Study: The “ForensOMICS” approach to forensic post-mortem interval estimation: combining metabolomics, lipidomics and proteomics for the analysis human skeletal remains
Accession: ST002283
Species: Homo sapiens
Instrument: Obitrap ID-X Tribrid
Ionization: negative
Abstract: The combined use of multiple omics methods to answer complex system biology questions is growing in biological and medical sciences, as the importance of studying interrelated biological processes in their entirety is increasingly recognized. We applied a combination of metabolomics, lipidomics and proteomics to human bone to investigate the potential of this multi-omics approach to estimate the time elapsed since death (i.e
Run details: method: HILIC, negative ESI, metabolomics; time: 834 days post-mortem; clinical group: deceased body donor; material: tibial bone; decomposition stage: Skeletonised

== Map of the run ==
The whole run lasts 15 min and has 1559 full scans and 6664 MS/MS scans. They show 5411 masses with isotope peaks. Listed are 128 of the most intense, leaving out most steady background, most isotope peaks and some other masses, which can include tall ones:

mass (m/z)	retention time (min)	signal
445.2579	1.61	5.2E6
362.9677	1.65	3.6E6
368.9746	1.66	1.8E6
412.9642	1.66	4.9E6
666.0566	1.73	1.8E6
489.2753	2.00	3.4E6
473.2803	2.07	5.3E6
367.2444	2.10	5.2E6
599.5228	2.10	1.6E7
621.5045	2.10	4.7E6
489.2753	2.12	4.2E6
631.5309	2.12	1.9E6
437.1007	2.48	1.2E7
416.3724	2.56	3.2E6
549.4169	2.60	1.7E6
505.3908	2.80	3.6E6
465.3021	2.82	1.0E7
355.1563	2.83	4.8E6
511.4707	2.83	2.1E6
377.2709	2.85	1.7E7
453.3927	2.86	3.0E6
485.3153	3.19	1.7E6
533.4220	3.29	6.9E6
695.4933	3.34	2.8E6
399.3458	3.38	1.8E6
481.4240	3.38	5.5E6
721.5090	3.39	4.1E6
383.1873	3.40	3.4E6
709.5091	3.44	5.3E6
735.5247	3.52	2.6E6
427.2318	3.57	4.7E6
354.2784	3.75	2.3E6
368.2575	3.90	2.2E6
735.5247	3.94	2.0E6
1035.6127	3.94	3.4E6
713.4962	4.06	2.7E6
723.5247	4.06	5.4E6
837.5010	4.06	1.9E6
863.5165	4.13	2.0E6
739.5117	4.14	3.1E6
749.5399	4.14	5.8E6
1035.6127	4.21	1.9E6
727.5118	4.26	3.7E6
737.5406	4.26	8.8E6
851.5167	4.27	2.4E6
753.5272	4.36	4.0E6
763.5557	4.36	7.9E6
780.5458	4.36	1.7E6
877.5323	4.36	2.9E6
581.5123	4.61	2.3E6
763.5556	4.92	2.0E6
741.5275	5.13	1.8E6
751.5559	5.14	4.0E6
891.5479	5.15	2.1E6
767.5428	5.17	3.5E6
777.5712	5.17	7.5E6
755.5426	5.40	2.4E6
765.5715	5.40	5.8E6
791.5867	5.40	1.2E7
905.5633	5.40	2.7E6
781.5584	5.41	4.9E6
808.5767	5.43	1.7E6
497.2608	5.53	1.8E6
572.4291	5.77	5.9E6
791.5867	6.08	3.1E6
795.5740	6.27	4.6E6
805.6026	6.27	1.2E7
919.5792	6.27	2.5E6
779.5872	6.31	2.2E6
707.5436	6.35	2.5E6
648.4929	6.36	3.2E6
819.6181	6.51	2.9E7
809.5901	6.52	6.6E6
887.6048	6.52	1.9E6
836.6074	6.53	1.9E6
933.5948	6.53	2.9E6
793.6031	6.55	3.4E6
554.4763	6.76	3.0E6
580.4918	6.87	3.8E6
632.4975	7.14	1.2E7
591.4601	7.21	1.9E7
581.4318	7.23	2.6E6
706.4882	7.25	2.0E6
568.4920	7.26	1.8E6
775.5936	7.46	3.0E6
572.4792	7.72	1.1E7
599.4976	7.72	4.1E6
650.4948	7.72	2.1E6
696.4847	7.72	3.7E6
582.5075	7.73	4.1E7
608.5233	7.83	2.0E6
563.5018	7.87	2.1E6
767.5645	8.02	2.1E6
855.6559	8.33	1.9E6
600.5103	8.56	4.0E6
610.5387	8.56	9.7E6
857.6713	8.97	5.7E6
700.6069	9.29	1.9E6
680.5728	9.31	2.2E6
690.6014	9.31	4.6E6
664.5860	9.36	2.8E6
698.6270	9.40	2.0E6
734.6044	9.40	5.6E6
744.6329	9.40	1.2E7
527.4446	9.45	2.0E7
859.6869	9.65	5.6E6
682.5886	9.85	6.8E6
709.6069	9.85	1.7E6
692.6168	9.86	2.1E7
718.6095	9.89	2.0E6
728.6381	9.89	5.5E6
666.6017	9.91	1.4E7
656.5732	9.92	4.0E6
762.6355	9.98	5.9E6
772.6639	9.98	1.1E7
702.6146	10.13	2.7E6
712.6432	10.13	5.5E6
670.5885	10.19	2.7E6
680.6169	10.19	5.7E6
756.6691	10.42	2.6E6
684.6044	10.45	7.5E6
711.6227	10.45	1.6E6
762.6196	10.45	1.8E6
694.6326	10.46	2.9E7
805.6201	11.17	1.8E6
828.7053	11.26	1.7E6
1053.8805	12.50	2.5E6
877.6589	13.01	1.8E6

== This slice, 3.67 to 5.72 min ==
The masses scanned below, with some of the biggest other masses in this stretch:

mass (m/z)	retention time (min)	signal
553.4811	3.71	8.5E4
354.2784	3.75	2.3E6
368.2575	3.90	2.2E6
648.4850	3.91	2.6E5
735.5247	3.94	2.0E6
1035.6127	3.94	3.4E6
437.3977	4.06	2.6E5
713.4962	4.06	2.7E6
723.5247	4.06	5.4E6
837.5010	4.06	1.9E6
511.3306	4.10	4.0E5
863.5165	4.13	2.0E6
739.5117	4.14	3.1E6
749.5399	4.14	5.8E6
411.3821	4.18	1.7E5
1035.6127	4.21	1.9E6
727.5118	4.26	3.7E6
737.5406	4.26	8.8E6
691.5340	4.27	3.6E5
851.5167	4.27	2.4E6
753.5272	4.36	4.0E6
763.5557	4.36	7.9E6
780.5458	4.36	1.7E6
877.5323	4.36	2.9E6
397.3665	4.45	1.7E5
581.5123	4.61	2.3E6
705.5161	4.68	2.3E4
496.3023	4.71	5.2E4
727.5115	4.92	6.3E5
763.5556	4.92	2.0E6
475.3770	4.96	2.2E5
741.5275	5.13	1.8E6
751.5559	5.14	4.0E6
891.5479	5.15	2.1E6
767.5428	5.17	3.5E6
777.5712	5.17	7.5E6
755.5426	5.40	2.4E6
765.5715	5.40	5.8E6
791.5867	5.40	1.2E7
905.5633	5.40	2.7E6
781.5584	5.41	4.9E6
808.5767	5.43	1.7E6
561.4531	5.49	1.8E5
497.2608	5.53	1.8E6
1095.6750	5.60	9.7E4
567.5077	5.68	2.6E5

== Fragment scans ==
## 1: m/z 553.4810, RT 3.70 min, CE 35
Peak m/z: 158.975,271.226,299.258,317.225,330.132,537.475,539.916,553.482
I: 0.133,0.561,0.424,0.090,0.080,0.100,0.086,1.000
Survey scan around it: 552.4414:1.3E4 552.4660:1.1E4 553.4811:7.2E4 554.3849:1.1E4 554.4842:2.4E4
Ion C34H65O5-, likely [M-H]- of C34H66O5; structure open. (p = 0.94).
Annotated peaks:
553.482 precursor
299.258 C18H35O3-
271.226 C16H31O3-
Chance of each structure for C34H66O5 [M-H]-:
11-(11-hydroxyhexadecanoyloxy)octadecanoic acid, CCCCCCCC(CCCCCCCCCC(=O)O)OC(=O)CCCCCCCCCC(O)CCCCC 0.15
16-(18-hydroxyoctadecanoyloxy)hexadecanoic acid, O=C(O)CCCCCCCCCCCCCCCOC(=O)CCCCCCCCCCCCCCCCCO 0.09
CCCCCCCCCCCCCCCCC(OC(=O)CCCCCCCCCCCCCCCO)C(=O)O (in silico) 0.03
other 0.73

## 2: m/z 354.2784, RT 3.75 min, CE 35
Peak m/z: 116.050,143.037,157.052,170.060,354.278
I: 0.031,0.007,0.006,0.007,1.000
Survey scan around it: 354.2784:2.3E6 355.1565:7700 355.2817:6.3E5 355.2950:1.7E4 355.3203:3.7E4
Ion C24H36NO-, likely [M-H]- of C24H37NO; structure open. (p = 0.95).
Annotated peaks:
354.278 precursor
170.060 C11H8NO-
116.050 C8H6N-

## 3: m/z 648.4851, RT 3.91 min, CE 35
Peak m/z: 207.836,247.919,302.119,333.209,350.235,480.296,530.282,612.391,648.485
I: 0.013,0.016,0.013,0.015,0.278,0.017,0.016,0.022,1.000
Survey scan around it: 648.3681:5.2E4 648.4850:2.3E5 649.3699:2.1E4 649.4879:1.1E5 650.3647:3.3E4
Tentative formulas, best first: C38H66NO7-, score 0.29.

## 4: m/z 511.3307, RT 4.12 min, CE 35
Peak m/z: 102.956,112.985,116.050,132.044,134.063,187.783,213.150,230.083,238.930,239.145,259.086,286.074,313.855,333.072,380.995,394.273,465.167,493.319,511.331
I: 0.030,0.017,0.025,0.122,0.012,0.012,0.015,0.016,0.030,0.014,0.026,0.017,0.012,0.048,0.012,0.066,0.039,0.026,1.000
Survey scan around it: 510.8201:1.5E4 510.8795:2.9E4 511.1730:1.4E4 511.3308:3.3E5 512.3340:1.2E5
Tentative composition C34H43N2O2-. (p = 0.54).
Annotated peaks:
511.331 precursor
493.319 C34H41N2O- (H2O lost)
394.273 C26H36NO2-
259.086 C17H11N2O-
239.145 C17H19O-
132.044 C8H6NO-
116.050 C8H6N-

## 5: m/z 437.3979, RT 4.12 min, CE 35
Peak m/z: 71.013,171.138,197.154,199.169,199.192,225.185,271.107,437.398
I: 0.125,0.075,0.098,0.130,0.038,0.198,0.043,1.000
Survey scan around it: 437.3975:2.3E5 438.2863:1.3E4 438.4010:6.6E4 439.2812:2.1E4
Tentative formulas, best first: C28H53O3-, score 0.84. The first would be C28H54O3 as [M-H]-. Under C28H53O3-: assigned ions: 225.185 C14H25O2-, 199.169 C12H23O2-, 197.154 C12H21O2-, 171.138 C10H19O2-, 71.013 C3H3O2-.

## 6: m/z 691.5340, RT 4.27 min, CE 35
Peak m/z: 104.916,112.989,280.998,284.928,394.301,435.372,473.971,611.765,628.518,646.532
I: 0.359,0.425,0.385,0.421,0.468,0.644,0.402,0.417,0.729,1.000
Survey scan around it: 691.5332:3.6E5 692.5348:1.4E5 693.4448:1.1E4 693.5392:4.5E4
Reads as inorganic or metal-containing ion. (p = 0.65)

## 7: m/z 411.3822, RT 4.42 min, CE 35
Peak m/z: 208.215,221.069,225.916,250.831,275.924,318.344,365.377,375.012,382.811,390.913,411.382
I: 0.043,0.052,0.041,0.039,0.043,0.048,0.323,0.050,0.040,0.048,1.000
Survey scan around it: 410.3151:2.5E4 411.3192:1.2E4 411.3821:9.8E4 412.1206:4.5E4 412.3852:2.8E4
Tentative composition C26H51O3-.

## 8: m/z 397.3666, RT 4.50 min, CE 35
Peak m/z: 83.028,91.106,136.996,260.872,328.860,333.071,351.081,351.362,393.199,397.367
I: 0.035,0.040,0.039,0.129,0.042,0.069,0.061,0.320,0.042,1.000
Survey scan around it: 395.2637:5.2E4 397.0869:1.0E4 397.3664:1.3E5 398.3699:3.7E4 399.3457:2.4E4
Tentative composition C25H49O3-.

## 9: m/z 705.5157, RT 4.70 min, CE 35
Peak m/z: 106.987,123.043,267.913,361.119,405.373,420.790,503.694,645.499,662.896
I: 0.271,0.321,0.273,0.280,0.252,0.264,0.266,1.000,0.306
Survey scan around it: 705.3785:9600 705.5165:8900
A weak lead: PE-Cer 33:1;O2, C35H71N2O6P, [M+CH3COO]-. (p = 0.52) The spectrum may be mixed.
Annotated peaks:
645.499 C35H70N2O6P- (C2H4O2 lost)
405.373 C27H49O2-
123.043 C7H7O2-

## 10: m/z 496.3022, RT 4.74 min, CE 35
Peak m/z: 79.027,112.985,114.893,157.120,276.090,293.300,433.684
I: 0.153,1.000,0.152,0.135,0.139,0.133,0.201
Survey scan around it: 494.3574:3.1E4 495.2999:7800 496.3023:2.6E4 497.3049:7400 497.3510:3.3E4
Tentative composition C28H41F3NO3-. Another ion of the same compound would help confirm this. (p = 0.85).
Annotated peaks:
112.985 C2F3O2-

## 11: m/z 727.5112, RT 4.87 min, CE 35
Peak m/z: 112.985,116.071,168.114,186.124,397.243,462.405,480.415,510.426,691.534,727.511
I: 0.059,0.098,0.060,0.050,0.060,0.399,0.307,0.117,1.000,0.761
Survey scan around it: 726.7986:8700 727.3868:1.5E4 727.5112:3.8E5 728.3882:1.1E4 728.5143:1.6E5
Neutral losses: HCl to 691.534.

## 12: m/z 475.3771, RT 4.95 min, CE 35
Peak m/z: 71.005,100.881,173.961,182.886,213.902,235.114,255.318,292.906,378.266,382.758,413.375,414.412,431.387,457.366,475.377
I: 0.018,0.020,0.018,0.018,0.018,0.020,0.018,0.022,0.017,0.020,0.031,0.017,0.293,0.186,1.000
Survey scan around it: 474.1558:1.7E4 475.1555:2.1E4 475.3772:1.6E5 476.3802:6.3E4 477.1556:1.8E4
Tentative composition C30H51O4-. This scan alone may not settle the call. (p = 0.77).
Annotated peaks:
475.377 precursor
457.366 C30H49O3- (H2O lost)
431.387 C29H51O2- (CO2 lost)
413.375 C29H49O- (CH2O3 lost)
Chance of each structure for C30H52O4 [M-H]-:
CCC(CCC(C)C1CCC2C3C(CCC12C)C1(C)CCCCC1CC3(O)O)C(C)CC(=O)O 0.07
CCC(CCC(C)C1CCC2C3C(O)CC4CC(O)CCC4(C)C3CCC12C)C(C)CC(=O)O 0.03
other 0.90

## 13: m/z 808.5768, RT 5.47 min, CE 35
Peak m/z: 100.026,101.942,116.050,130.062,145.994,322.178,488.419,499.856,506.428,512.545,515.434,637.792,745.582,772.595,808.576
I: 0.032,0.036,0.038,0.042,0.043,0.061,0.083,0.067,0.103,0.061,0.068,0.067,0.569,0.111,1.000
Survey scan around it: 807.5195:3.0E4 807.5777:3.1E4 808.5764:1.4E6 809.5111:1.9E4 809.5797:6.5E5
Neutral losses: HCl to 772.595.

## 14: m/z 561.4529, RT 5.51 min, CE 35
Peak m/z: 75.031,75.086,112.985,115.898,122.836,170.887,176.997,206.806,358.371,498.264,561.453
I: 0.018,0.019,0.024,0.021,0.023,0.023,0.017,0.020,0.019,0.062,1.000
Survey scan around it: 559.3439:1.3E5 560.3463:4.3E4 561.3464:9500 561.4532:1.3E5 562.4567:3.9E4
Tentative composition C35H61O5-. Another ion of the same compound would help confirm this.

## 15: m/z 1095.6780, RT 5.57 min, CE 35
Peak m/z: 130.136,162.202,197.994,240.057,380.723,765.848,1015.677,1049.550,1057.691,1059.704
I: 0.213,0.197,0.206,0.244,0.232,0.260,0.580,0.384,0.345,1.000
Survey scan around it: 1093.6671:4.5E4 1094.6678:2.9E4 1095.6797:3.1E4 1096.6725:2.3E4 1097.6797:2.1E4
Neutral losses: HCl to 1059.704.

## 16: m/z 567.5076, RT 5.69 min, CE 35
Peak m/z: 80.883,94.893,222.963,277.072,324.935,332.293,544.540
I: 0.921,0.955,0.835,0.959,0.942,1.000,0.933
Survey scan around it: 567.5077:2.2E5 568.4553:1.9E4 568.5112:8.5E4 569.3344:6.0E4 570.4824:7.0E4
Reads as inorganic or metal-containing ion. (p = 0.65)

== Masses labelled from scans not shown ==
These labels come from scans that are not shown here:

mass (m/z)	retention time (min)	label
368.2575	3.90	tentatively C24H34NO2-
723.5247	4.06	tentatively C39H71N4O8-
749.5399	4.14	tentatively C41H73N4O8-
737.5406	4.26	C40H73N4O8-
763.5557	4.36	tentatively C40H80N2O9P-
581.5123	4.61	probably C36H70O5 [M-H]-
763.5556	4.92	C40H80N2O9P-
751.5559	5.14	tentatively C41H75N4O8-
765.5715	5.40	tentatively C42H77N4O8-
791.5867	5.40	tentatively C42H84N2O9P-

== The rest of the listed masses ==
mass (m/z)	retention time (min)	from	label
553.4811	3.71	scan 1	probably C34H66O5 [M-H]-
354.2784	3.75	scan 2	probably C24H37NO [M-H]-
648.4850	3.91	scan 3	unknown
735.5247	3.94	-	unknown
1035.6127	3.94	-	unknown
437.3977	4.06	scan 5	unknown
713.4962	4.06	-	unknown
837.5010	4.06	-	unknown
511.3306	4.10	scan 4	tentatively C34H43N2O2-
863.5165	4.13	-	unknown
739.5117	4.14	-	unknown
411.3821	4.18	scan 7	tentatively C26H51O3-
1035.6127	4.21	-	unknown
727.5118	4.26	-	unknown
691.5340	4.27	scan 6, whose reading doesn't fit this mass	unknown
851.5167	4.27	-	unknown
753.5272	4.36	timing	probably [M+Cl]- of the molecule that gives 763.5557 (tentatively C39H79N2O7P)
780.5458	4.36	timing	probably [M+NO3]- of the molecule that gives 763.5557 (tentatively C39H79N2O7P)
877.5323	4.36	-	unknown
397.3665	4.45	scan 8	tentatively C25H49O3-
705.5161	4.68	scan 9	tentatively PE-Cer 33:1;O2, C35H71N2O6P [M+CH3COO]- (the spectrum may be mixed)
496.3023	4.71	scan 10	tentatively C28H41F3NO3-
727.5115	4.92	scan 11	unknown
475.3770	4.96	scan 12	tentatively C30H51O4-
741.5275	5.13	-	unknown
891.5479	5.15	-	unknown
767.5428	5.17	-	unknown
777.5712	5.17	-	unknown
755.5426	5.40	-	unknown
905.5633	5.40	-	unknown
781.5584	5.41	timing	probably [M+Cl]- of the molecule that gives 791.5867 (tentatively C41H83N2O7P)
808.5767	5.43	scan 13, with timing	probably [M+NO3]- of the molecule that gives 791.5867 (tentatively C41H83N2O7P)
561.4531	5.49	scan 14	tentatively C35H61O5-
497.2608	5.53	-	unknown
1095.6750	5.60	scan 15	unknown
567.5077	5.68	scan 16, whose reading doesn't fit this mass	unknown

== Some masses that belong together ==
- At 4.36 min, 3 masses probably come from one molecule, C39H79N2O7P: 763.5557 [M+HCOO]-, 753.5272 [M+Cl]- and 780.5458 [M+NO3]-.
- At 5.40 min, 3 masses probably come from one molecule, C41H83N2O7P: 791.5867 [M+HCOO]-, 781.5584 [M+Cl]- and 808.5767 [M+NO3]-.